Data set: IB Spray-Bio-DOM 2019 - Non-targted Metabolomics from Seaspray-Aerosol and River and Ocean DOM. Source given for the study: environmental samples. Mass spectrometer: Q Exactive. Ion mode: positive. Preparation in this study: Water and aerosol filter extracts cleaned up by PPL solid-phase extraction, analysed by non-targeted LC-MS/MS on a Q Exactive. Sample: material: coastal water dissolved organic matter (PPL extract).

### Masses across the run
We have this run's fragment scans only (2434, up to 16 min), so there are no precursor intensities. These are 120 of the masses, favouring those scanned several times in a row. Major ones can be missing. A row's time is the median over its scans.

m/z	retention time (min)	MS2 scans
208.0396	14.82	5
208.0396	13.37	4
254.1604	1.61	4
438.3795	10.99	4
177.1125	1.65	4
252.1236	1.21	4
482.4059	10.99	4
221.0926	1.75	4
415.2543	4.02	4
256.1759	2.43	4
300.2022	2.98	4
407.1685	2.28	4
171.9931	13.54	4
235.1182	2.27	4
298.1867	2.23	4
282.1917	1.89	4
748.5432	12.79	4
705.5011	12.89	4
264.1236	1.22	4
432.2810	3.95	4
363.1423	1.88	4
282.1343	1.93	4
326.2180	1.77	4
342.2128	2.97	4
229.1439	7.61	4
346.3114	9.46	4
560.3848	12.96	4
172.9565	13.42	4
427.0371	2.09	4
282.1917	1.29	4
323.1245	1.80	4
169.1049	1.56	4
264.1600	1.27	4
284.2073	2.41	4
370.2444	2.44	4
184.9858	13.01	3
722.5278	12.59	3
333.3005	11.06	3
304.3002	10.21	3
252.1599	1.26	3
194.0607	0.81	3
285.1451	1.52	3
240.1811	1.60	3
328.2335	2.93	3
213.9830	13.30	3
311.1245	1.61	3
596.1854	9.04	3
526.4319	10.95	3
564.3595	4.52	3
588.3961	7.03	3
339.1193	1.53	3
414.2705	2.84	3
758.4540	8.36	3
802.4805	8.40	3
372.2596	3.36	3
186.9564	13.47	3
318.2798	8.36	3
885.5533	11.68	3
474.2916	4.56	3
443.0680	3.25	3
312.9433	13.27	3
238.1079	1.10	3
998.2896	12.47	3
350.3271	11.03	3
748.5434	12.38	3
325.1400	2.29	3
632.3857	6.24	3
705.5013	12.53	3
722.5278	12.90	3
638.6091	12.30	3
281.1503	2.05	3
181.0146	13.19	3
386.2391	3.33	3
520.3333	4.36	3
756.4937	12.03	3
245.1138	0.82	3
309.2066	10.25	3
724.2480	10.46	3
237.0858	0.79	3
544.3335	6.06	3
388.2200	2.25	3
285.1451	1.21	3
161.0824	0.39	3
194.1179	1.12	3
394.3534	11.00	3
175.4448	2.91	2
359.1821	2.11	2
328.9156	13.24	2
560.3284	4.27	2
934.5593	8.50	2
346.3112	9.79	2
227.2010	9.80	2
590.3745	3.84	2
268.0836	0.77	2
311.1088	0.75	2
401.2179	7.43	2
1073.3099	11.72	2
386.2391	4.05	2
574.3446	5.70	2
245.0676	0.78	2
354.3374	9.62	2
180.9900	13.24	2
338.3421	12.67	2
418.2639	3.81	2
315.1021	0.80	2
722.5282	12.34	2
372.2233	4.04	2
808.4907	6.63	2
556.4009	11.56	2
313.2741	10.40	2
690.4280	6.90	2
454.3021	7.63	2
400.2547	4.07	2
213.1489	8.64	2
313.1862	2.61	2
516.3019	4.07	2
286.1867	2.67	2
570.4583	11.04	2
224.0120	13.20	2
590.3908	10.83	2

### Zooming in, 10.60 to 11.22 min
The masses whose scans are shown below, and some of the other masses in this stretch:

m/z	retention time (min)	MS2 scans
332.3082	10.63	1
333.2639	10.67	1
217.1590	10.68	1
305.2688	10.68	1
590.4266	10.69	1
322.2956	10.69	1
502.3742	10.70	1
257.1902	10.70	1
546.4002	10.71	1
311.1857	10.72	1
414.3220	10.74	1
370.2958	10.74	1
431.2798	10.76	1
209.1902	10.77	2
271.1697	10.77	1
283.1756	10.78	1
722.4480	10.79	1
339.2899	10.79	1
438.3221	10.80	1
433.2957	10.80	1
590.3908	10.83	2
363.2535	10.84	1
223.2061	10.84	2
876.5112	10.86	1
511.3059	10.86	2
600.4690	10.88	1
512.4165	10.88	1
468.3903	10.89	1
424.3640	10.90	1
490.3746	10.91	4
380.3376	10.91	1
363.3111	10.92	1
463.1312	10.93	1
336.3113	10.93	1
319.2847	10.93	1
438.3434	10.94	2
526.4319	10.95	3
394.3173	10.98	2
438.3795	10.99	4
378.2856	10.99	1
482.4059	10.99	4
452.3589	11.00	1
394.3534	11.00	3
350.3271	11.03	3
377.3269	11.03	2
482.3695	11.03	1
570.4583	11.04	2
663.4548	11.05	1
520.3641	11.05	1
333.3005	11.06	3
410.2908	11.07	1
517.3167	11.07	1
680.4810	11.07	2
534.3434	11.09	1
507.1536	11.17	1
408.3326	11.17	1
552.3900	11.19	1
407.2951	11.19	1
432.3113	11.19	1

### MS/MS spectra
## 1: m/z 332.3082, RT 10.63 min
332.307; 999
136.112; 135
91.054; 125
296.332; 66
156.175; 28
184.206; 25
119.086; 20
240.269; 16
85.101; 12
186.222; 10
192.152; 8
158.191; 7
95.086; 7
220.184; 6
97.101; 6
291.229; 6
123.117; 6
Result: The ion is C20H43ClN+. A better scan would help confirm this.

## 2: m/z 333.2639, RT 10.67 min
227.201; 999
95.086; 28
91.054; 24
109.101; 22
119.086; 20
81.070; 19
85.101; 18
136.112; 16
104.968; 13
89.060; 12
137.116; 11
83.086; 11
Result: [M+H]+ of C18H36O5; a weak lead is 2-[2-(2-hydroxyethoxy)ethoxy]ethyl dodecanoate, CCCCCCCCCCCC(=O)OCCOCCOCCO or something close to it. Confidence 0.68.
Peak formulas, by exact mass: 227.201 = C14H27O2+

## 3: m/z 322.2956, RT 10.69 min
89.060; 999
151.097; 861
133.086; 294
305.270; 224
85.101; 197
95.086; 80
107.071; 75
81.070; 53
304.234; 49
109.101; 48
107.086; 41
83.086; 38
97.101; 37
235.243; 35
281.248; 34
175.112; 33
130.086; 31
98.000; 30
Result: [M+NH4]+ of C17H36O4; a weak lead is 2-[2-(2-undecoxyethoxy)ethoxy]ethanol, CCCCCCCCCCCOCCOCCOCCO or something close to it. Confidence 0.67. Class: Organooxygen compounds.
Peak formulas, by exact mass: 81.070 = C6H9+; 85.101 = C6H13+; 95.086 = C7H11+; 107.071 = C4H11O3+; 107.086 = C8H11+; 109.101 = C8H13+; 151.097 = C6H15O4+; 305.270 = C17H37O4+ (loss of NH3)

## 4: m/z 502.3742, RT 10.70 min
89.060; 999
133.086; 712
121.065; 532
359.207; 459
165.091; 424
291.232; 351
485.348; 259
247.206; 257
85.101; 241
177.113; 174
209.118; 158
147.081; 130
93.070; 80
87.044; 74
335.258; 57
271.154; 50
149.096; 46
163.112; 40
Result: C27H52NO7+; most likely C27H48O7 as [M+NH4]+. No structure assigned. Confidence 1.00.
Candidates for C27H48O7 [M+NH4]+, with the chance of each: CCCCCCC(C)(C)c1ccc(OCCOCCOCCOCCOCCOCCO)cc1 (0.21); CCCCCCCCCc1ccc(OCCOCCOCCOCCOCCOCCO)cc1 (0.14); other (0.65)
Peak formulas, by exact mass: 85.101 = C6H13+; 87.044 = C4H7O2+; 93.070 = C7H9+; 121.065 = C8H9O+; 147.081 = C10H11O+; 149.096 = C10H13O+; 163.112 = C11H15O+; 165.091 = C10H13O2+; 209.118 = C12H17O3+; 247.206 = C17H27O+; 271.154 = C14H23O5+; 359.207 = C18H31O7+; 485.348 = C27H49O7+ (loss of NH3)

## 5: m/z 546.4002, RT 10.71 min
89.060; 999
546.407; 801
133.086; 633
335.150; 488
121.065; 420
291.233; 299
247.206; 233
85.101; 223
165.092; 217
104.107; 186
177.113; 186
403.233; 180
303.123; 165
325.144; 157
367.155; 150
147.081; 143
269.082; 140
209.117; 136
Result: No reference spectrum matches. No confident formula. By mass alone: 165.092 C10H13O2+, 121.065 C8H9O+, 104.107 C5H14NO+, 89.060 C4H9O2+, 85.101 C6H13+. Often a marker: 104.107 (choline), 89.060 (polyethylene glycol unit); isomers are possible.

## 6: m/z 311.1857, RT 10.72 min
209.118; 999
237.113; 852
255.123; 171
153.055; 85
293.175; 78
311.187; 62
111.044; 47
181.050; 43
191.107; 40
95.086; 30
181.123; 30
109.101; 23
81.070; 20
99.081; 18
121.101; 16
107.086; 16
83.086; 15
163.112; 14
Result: C17H27O5+; most likely C17H26O5 as [M+H]+. No structure assigned. Confidence 0.88.
Peak formulas, by exact mass: 111.044 = C6H7O2+; 153.055 = C8H9O3+; 181.050 = C9H9O4+; 191.107 = C12H15O2+; 209.118 = C12H17O3+; 237.113 = C13H17O4+ (loss of C4H10O); 255.123 = C13H19O5+ (loss of C4H8); 293.175 = C17H25O4+ (loss of H2O); 311.187 = precursor

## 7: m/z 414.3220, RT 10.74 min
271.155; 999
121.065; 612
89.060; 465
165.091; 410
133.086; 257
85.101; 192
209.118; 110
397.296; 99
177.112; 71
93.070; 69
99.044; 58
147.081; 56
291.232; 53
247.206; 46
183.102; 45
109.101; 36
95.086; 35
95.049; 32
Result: C23H44NO5+; most likely C23H40O5 as [M+NH4]+. No structure assigned. Confidence 1.00.
Peak formulas, by exact mass: 85.101 = C6H13+; 93.070 = C7H9+; 99.044 = C5H7O2+; 121.065 = C8H9O+; 147.081 = C10H11O+; 165.091 = C10H13O2+; 183.102 = C10H15O3+; 209.118 = C12H17O3+; 271.155 = C14H23O5+; 397.296 = C23H41O5+ (loss of NH3)

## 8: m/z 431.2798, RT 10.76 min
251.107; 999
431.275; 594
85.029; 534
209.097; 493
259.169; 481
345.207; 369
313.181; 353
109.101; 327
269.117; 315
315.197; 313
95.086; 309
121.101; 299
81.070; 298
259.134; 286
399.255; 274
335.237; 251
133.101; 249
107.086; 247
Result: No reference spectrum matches. Ranked ion formulas (unconfirmed): C26H39O5+, score 0.48. By mass alone: 121.101 C9H13+, 109.101 C8H13+, 107.086 C8H11+, 95.086 C7H11+, 85.029 C4H5O2+, 81.070 C6H9+.

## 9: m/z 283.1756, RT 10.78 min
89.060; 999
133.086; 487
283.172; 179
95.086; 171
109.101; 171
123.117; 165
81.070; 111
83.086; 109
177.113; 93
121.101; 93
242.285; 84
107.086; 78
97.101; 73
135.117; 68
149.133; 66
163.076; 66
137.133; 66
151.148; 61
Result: [M+H]+ of C12H26O7; best candidate, uncertain: Hexaethylene glycol, OCCOCCOCCOCCOCCOCCO. Confidence 0.56.
Candidates for C12H26O7 [M+H]+, with the chance of each: Hexaethylene glycol, OCCOCCOCCOCCOCCOCCO (0.56); other (0.44)
Peak formulas, by exact mass: 81.070 = C6H9+; 83.086 = C6H11+; 89.060 = C4H9O2+; 95.086 = C7H11+; 97.101 = C7H13+; 107.086 = C8H11+; 109.101 = C8H13+; 121.101 = C9H13+; 123.117 = C9H15+; 135.117 = C10H15+; 137.133 = C10H17+; 149.133 = C11H17+; 151.148 = C11H19+; 177.113 = C8H17O4+

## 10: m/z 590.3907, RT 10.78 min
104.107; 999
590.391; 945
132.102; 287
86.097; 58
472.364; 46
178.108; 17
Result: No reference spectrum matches. Ranked ion formulas (unconfirmed): C30H56NO10+, score 0.83. By mass alone: 132.102 C6H14NO2+, 104.107 C5H14NO+, 86.097 C5H12N+. Often a marker: 104.107 (choline); isomers are possible.

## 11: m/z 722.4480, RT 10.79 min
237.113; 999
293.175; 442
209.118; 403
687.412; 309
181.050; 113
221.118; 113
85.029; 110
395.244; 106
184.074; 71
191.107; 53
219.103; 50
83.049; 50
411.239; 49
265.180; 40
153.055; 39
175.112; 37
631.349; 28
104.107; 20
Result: Tentative composition C39H64NO11+. Confidence 0.55.
Peak formulas, by exact mass: 83.049 = C5H7O+; 85.029 = C4H5O2+; 181.050 = C9H9O4+; 191.107 = C12H15O2+; 209.118 = C12H17O3+; 219.103 = C13H15O3+; 221.118 = C13H17O3+; 237.113 = C13H17O4+; 265.180 = C16H25O3+; 293.175 = C17H25O4+; 395.244 = C22H35O6+; 411.239 = C22H35O7+; 687.412 = C39H59O10+ (loss of H2O + NH3)

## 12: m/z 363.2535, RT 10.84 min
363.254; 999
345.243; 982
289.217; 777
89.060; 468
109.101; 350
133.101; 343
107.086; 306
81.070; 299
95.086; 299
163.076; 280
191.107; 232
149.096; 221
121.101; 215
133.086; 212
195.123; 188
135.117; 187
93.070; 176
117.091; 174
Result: C22H35O4+; most likely C22H34O4 as [M+H]+. No structure assigned. Confidence 0.75.
Peak formulas, by exact mass: 81.070 = C6H9+; 93.070 = C7H9+; 95.086 = C7H11+; 107.086 = C8H11+; 109.101 = C8H13+; 117.091 = C6H13O2+; 121.101 = C9H13+; 135.117 = C10H15+; 149.096 = C10H13O+; 163.076 = C10H11O2+; 191.107 = C12H15O2+; 289.217 = C19H29O2+ (loss of C3H6O2); 345.243 = C22H33O3+ (loss of H2O); 363.254 = precursor

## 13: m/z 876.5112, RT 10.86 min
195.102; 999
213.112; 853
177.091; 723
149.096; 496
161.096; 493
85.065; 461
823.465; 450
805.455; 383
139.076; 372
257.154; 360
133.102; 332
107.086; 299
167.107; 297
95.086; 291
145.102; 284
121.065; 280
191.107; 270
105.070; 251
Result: [M+NH4]+ of C47H70O14; a weak lead is CC1=CC(C)CC2(C)CCC(O2)C23CCC(C)(CC(O2)C2OC(C)(CC2=O)C2OC4(CCCC(O4)C(C)C(=O)OC4CC(C5(O)OCCC(C)C5O)OC4C=C1)CCC2O)O3 or something close to it. Confidence 0.51.
Peak formulas, by exact mass: 85.065 = C5H9O+; 95.086 = C7H11+; 105.070 = C8H9+; 107.086 = C8H11+; 121.065 = C8H9O+; 139.076 = C8H11O2+; 145.102 = C11H13+; 149.096 = C10H13O+; 161.096 = C11H13O+; 167.107 = C10H15O2+; 177.091 = C11H13O2+; 191.107 = C12H15O2+; 195.102 = C11H15O3+; 213.112 = C11H17O4+; 257.154 = C17H21O2+; 805.455 = C47H65O11+; 823.465 = C47H67O12+ (loss of 2 H2O + NH3)

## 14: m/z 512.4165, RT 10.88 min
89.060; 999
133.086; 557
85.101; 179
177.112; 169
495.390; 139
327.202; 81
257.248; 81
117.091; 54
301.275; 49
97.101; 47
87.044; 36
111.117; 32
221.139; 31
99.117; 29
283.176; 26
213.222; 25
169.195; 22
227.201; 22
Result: Likely Dodecylheptaglycol, CCCCCCCCCCCCOCCOCCOCCOCCOCCOCCOCCO or a close isomer (C26H54O8, [M+NH4]+). Confidence 0.70.
Peak formulas, by exact mass: 85.101 = C6H13+; 89.060 = C4H9O2+; 97.101 = C7H13+; 117.091 = C6H13O2+; 177.112 = C8H17O4+; 257.248 = C16H33O2+; 327.202 = C14H31O8+; 495.390 = C26H55O8+ (loss of NH3)

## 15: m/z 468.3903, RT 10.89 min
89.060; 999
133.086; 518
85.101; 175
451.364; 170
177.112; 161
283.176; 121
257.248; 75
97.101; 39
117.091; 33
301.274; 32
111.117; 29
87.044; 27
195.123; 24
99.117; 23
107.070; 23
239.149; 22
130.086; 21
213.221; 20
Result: C24H54NO7+; most likely C24H50O7 as [M+NH4]+. No structure assigned. Confidence 0.82. Class: Organooxygen compounds.
Candidates for C24H50O7 [M+NH4]+, with the chance of each: Hexaethylene glycol monododecyl ether, CCCCCCCCCCCCOCCOCCOCCOCCOCCOCCO (0.38); CCCCCCCCCCC(C)OCCOCCOCCOCCOCCOCCO (in silico) (0.05); other (0.57)
Peak formulas, by exact mass: 85.101 = C6H13+; 257.248 = C16H33O2+; 283.176 = C12H27O7+; 451.364 = C24H51O7+ (loss of NH3)

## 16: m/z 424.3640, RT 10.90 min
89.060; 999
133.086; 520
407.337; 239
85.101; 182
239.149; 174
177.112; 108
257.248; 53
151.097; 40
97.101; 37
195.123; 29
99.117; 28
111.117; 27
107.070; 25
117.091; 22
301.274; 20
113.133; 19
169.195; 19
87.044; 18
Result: Likely Laureth-5, CCCCCCCCCCCCOCCOCCOCCOCCOCCO or a close isomer (C22H46O6, [M+NH4]+). Confidence 0.82.
Peak formulas, by exact mass: 85.101 = C6H13+; 239.149 = C10H23O6+; 407.337 = C22H47O6+ (loss of NH3)

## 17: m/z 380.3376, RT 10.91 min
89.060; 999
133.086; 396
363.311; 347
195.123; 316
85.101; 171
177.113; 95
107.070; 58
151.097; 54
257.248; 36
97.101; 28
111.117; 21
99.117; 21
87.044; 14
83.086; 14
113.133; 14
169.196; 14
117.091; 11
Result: Likely 3,6,9,12-Tetraoxatetracosan-1-ol, CCCCCCCCCCCCOCCOCCOCCOCCO or a close isomer (C20H42O5, [M+NH4]+). Confidence 0.83.
Peak formulas, by exact mass: 85.101 = C6H13+; 107.070 = C4H11O3+; 151.097 = C6H15O4+; 195.123 = C8H19O5+; 363.311 = C20H43O5+ (loss of NH3)

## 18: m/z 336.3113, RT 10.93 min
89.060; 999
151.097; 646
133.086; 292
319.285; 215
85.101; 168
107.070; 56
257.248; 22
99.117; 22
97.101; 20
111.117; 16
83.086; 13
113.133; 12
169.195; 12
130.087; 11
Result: Likely Triethylene Glycol Monododecyl Ether, CCCCCCCCCCCCOCCOCCOCCO or a close isomer (C18H38O4, [M+NH4]+). Confidence 0.72.
Peak formulas, by exact mass: 85.101 = C6H13+; 107.070 = C4H11O3+; 151.097 = C6H15O4+; 319.285 = C18H39O4+ (loss of NH3)

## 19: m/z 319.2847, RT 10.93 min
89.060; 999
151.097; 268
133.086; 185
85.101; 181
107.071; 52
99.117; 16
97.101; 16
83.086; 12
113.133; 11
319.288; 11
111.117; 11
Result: Comes out with scan 18, and the two masses fit one molecule, C18H38O4, as [M+NH4]+ there and [M+H]+ here. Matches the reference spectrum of Triethylene Glycol Monododecyl Ether. Formula C18H38O4, ion [M+H]+, structure CCCCCCCCCCCCOCCOCCOCCO. Chain isomers are possible.
Peak formulas, by exact mass: 85.101 = C6H13+; 97.101 = C7H13+; 99.117 = C7H15+; 107.071 = C4H11O3+; 111.117 = C8H15+; 113.133 = C8H17+; 151.097 = C6H15O4+; 319.288 = precursor

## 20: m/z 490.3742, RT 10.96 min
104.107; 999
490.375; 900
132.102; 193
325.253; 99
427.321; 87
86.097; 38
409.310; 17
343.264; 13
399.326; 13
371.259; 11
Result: Likely LDGCC 16:0, CCCCCCCCCCCCCCCC(=O)OCC(O)COC(OCC[N+](C)(C)C)C(=O)[O-] or a close isomer (C26H51NO7, [M+H]+). Confidence 0.83.
Peak formulas, by exact mass: 104.107 = C5H14NO+; 132.102 = C6H14NO2+; 490.375 = precursor

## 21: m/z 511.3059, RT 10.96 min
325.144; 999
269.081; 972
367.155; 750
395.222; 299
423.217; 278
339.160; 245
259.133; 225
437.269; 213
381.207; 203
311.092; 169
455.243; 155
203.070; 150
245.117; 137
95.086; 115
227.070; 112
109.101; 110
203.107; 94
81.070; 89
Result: Tentative composition C31H43O6+. Confidence 0.84.
Peak formulas, by exact mass: 81.070 = C6H9+; 95.086 = C7H11+; 109.101 = C8H13+; 203.070 = C12H11O3+; 203.107 = C13H15O2+; 227.070 = C14H11O3+; 245.117 = C15H17O3+; 259.133 = C16H19O3+; 269.081 = C16H13O4+; 311.092 = C18H15O5+; 325.144 = C20H21O4+; 339.160 = C21H23O4+; 367.155 = C22H23O5+; 381.207 = C24H29O4+; 395.222 = C25H31O4+; 423.217 = C26H31O5+ (loss of C5H12O); 437.269 = C28H37O4+ (loss of C3H6O2); 455.243 = C27H35O6+ (loss of C4H8)

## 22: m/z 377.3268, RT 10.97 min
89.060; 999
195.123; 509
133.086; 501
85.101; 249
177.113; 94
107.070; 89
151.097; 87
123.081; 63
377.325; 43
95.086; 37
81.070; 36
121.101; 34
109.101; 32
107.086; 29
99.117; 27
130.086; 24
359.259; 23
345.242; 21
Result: [M+H]+ of C21H44O5; a weak lead is 2-[2-[2-(2-tridecoxyethoxy)ethoxy]ethoxy]ethanol, CCCCCCCCCCCCCOCCOCCOCCOCCO or something close to it. Confidence 0.61.
Peak formulas, by exact mass: 85.101 = C6H13+; 107.070 = C4H11O3+; 123.081 = C8H11O+; 151.097 = C6H15O4+; 195.123 = C8H19O5+; 377.325 = precursor

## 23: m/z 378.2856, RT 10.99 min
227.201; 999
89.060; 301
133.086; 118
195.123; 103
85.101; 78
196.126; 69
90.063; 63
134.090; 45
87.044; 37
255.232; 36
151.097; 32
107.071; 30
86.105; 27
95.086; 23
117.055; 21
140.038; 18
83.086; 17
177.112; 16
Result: C19H40NO6+; most likely C19H36O6 as [M+NH4]+. No structure assigned. Confidence 0.90.
Candidates for C19H36O6 [M+NH4]+, with the chance of each: 3-[2-(2-dodecanoyloxyethoxy)ethoxy]propanoic acid, CCCCCCCCCCCC(=O)OCCOCCOCCC(=O)O (0.33); 2-[2-(2-methoxy-2-oxoethoxy)ethoxy]ethyl dodecanoate, CCCCCCCCCCCC(=O)OCCOCCOCC(=O)OC (0.13); other (0.54)
Peak formulas, by exact mass: 85.101 = C6H13+; 89.060 = C4H9O2+; 195.123 = C8H19O5+; 227.201 = C14H27O2+

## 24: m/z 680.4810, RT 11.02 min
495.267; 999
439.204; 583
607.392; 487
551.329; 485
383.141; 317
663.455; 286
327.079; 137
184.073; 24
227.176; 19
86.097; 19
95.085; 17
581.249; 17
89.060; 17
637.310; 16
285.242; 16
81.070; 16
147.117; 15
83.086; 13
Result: [M+NH4]+ of C42H63O4P, probably Tris(2,4-di-tert-butylphenyl)phosphate, CC(C)(C)c1ccc(OP(=O)(Oc2ccc(C(C)(C)C)cc2C(C)(C)C)Oc2ccc(C(C)(C)C)cc2C(C)(C)C)c(C(C)(C)C)c1. Confidence 0.84. Class: Organic phosphoric acids and derivatives.
Candidates for C42H63O4P [M+NH4]+, with the chance of each: Tris(2,4-di-tert-butylphenyl)phosphate, CC(C)(C)c1ccc(OP(=O)(Oc2ccc(C(C)(C)C)cc2C(C)(C)C)Oc2ccc(C(C)(C)C)cc2C(C)(C)C)c(C(C)(C)C)c1 (0.84); other (0.16)
Peak formulas, by exact mass: 327.079 = C18H16O4P+; 383.141 = C22H24O4P+; 439.204 = C26H32O4P+; 495.267 = C30H40O4P+; 551.329 = C34H48O4P+; 607.392 = C38H56O4P+ (loss of C4H11N); 663.455 = C42H64O4P+ (loss of NH3)

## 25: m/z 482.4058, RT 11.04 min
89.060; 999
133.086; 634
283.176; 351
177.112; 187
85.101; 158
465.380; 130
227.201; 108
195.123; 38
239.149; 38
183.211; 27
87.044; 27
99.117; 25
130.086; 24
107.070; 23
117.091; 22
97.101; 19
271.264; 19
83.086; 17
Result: C25H56NO7+; most likely C25H52O7 as [M+NH4]+. No structure assigned. Confidence 0.87. Class: Organooxygen compounds.
Candidates for C25H52O7 [M+NH4]+, with the chance of each: CCCCCCCCCCCCCOCCOCCOCCOCCOCCOCCO (0.27); CCCCCCCCCCCC(C)OCCOCCOCCOCCOCCOCCO (in silico) (0.08); other (0.65)
Peak formulas, by exact mass: 85.101 = C6H13+; 227.201 = C14H27O2+; 283.176 = C12H27O7+; 465.380 = C25H53O7+ (loss of NH3)

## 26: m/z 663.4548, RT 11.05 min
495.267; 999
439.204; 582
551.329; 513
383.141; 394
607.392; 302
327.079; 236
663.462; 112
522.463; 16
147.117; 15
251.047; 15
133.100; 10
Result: Appears at about the same time as scan 24, and the two masses fit one molecule, C42H63O4P, as [M+NH4]+ there and [M+H]+ here. Putatively Tris(2,4-di-tert-butylphenyl)phosphate (C42H63O4P, [M+H]+): CC(C)(C)c1ccc(OP(=O)(Oc2ccc(C(C)(C)C)cc2C(C)(C)C)Oc2ccc(C(C)(C)C)cc2C(C)(C)C)c(C(C)(C)C)c1.
Peak formulas, by exact mass: 383.141 = C22H24O4P+; 439.204 = C26H32O4P+; 495.267 = C30H40O4P+; 551.329 = C34H48O4P+; 607.392 = C38H56O4P+ (loss of C4H8); 663.462 = precursor

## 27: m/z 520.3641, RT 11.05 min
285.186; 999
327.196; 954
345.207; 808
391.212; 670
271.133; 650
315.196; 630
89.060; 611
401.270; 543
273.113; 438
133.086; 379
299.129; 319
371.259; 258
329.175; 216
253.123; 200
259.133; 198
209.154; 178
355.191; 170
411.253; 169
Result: C30H50NO6+; most likely C30H46O6 as [M+NH4]+. No structure assigned. Confidence 0.86.
Peak formulas, by exact mass: 209.154 = C13H21O2+; 253.123 = C17H17O2+; 259.133 = C16H19O3+; 271.133 = C17H19O3+; 273.113 = C16H17O4+; 285.186 = C19H25O2+; 315.196 = C20H27O3+; 345.207 = C21H29O4+; 371.259 = C24H35O3+; 391.212 = C22H31O6+; 401.270 = C25H37O4+

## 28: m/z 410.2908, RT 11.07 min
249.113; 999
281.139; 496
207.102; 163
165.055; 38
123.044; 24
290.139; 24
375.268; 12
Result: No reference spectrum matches. Ranked ion formulas (unconfirmed): C23H40NO5+, score 0.13.

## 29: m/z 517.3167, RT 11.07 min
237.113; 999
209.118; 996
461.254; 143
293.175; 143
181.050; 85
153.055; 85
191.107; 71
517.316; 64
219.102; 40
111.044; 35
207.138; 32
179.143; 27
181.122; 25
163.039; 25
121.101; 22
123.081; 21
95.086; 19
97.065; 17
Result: C30H45O7+; most likely C30H44O7 as [M+H]+. No structure assigned. Confidence 0.71.
Peak formulas, by exact mass: 153.055 = C8H9O3+; 181.050 = C9H9O4+; 191.107 = C12H15O2+; 209.118 = C12H17O3+; 219.102 = C13H15O3+; 237.113 = C13H17O4+; 293.175 = C17H25O4+; 461.254 = C26H37O7+ (loss of C4H8); 517.316 = precursor

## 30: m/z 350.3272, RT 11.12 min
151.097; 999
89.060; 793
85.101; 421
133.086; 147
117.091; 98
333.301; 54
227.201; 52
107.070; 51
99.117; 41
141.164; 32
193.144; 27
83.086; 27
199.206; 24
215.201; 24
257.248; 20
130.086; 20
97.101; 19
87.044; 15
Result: [M+NH4]+ of C19H40O4; a weak lead is 2-[2-(2-tridecoxyethoxy)ethoxy]ethanol, CCCCCCCCCCCCCOCCOCCOCCO or something close to it. Confidence 0.55.
Peak formulas, by exact mass: 85.101 = C6H13+; 99.117 = C7H15+; 107.070 = C4H11O3+; 117.091 = C6H13O2+; 151.097 = C6H15O4+; 333.301 = C19H41O4+ (loss of NH3)

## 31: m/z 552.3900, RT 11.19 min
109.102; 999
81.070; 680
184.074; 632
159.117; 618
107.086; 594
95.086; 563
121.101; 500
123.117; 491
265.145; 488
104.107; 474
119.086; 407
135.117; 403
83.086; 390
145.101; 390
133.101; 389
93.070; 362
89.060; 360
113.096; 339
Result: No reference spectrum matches. No confident formula. By mass alone: 159.117 C12H15+, 145.101 C11H13+, 135.117 C10H15+, 123.117 C9H15+, 121.101 C9H13+, 119.086 C9H11+, 113.096 C7H13O+, 109.102 C8H13+, 107.086 C8H11+, 104.107 C5H14NO+, 95.086 C7H11+, 93.070 C7H9+, 89.060 C4H9O2+, 83.086 C6H11+, 81.070 C6H9+. Often a marker: 104.107 (choline), 89.060 (polyethylene glycol unit); isomers are possible.

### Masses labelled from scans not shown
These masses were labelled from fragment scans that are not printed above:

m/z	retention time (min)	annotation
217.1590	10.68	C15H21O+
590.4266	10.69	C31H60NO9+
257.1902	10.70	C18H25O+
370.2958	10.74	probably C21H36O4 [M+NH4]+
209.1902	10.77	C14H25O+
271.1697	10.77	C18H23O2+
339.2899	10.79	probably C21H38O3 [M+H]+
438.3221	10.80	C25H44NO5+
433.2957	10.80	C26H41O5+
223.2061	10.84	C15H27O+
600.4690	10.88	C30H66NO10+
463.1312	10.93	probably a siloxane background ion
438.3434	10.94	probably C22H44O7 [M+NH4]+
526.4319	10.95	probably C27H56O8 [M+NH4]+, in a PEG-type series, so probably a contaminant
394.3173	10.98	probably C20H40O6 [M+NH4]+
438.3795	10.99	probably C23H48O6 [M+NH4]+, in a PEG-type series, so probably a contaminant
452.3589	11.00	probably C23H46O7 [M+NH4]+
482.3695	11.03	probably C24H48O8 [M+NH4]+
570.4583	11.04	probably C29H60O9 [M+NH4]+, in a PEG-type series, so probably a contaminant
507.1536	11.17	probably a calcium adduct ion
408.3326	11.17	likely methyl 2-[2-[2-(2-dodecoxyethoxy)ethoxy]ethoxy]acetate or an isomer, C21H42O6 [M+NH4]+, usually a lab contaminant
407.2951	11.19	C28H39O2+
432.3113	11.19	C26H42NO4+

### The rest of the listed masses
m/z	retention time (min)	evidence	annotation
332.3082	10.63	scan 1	probably C20H43ClN+
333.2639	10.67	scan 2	tentatively 2-[2-(2-hydroxyethoxy)ethoxy]ethyl dodecanoate or an isomer, C18H36O5 [M+H]+, usually a lab contaminant
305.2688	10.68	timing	probably [M+H]+ of the molecule that gives 322.2956 (tentatively 2-[2-(2-undecoxyethoxy)ethoxy]ethanol or an isomer), usually a lab contaminant
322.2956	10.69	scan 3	tentatively 2-[2-(2-undecoxyethoxy)ethoxy]ethanol or an isomer, C17H36O4 [M+NH4]+, usually a lab contaminant
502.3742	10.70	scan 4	probably C27H48O7 [M+NH4]+
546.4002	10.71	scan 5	unassigned
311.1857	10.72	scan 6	probably C17H26O5 [M+H]+
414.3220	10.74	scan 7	probably C23H40O5 [M+NH4]+
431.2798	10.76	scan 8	unassigned
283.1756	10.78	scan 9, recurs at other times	tentatively Hexaethylene glycol, C12H26O7 [M+H]+, usually a lab contaminant (perhaps background, or a peak's tail)
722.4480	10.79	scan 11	tentatively C39H64NO11+
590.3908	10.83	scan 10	unassigned
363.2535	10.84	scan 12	probably C22H34O4 [M+H]+
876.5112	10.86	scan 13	tentatively CC1=CC(C)CC2(C)CCC(O2)C23CCC(C)(CC(O2)C2OC(C)(CC2=O)C2OC4(CCCC(O4)C(C)C(=O)OC4CC(C5(O)OCCC(C)C5O)OC4C=C1)CCC2O)O3 or an isomer, C47H70O14 [M+NH4]+
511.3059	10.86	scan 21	tentatively C31H43O6+
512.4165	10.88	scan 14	likely Dodecylheptaglycol or an isomer, C26H54O8 [M+NH4]+, usually a lab contaminant
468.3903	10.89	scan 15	probably C24H50O7 [M+NH4]+, in a PEG-type series, so probably a contaminant
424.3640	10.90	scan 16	likely Laureth-5 or an isomer, C22H46O6 [M+NH4]+, usually a lab contaminant
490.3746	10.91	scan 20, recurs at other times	likely LDGCC 16:0 or an isomer, C26H51NO7 [M+H]+ (perhaps background, or a peak's tail)
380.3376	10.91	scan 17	likely 3,6,9,12-Tetraoxatetracosan-1-ol or an isomer, C20H42O5 [M+NH4]+, usually a lab contaminant
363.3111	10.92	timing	probably [M+H]+ of the molecule that gives 380.3376 (likely 3,6,9,12-Tetraoxatetracosan-1-ol or an isomer), usually a lab contaminant
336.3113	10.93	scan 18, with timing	probably [M+NH4]+ of the molecule that gives 319.2847 (putatively Triethylene Glycol Monododecyl Ether or an isomer), usually a lab contaminant
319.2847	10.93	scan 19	putatively Triethylene Glycol Monododecyl Ether or an isomer, C18H38O4 [M+H]+, usually a lab contaminant
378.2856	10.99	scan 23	probably C19H36O6 [M+NH4]+
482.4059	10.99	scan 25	probably C25H52O7 [M+NH4]+, in a PEG-type series, so probably a contaminant
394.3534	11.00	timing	probably [M+NH4]+ of the molecule that gives 377.3269 (C21H44O5), usually a lab contaminant
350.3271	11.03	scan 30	tentatively 2-[2-(2-tridecoxyethoxy)ethoxy]ethanol or an isomer, C19H40O4 [M+NH4]+, usually a lab contaminant
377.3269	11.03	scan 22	tentatively 2-[2-[2-(2-tridecoxyethoxy)ethoxy]ethoxy]ethanol or an isomer, C21H44O5 [M+H]+, usually a lab contaminant
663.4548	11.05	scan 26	putatively Tris(2,4-di-tert-butylphenyl)phosphate, C42H63O4P [M+H]+, usually a lab contaminant
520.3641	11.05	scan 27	probably C30H46O6 [M+NH4]+
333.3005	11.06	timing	probably [M+H]+ of the molecule that gives 350.3271 (tentatively 2-[2-(2-tridecoxyethoxy)ethoxy]ethanol or an isomer), usually a lab contaminant
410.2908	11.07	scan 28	unassigned
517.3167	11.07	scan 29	probably C30H44O7 [M+H]+
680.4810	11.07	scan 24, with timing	probably [M+NH4]+ of the molecule that gives 663.4548 (putatively Tris(2,4-di-tert-butylphenyl)phosphate), usually a lab contaminant
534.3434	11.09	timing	probably [M+NH4]+ of the molecule that gives 517.3167 (C30H44O7)
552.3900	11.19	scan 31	unassigned

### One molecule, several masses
- At 10.69 min, 2 masses probably come from one molecule, tentatively 2-[2-(2-undecoxyethoxy)ethoxy]ethanol or an isomer (C17H36O4), usually a lab contaminant: 322.2956 [M+NH4]+ and 305.2688 [M+H]+.
- At 10.91 min, 2 masses probably come from one molecule, likely 3,6,9,12-Tetraoxatetracosan-1-ol or an isomer (C20H42O5), usually a lab contaminant: 380.3376 [M+NH4]+ and 363.3111 [M+H]+.
- At 10.93 min, 2 masses probably come from one molecule, putatively Triethylene Glycol Monododecyl Ether or an isomer (C18H38O4), usually a lab contaminant: 319.2847 [M+H]+ and 336.3113 [M+NH4]+.
- At 11.03 min, 2 masses probably come from one molecule, tentatively 2-[2-(2-tridecoxyethoxy)ethoxy]ethanol or an isomer (C19H40O4), usually a lab contaminant: 350.3271 [M+NH4]+ and 333.3005 [M+H]+.
- At 11.03 min, 2 masses probably come from one molecule, tentatively 2-[2-[2-(2-tridecoxyethoxy)ethoxy]ethoxy]ethanol or an isomer (C21H44O5), usually a lab contaminant: 377.3269 [M+H]+ and 394.3534 [M+NH4]+.
- At 11.05 min, 2 masses probably come from one molecule, putatively Tris(2,4-di-tert-butylphenyl)phosphate (C42H63O4P), usually a lab contaminant: 663.4548 [M+H]+ and 680.4810 [M+NH4]+.
- At 11.07 min, 2 masses probably come from one molecule, C30H44O7: 517.3167 [M+H]+ and 534.3434 [M+NH4]+.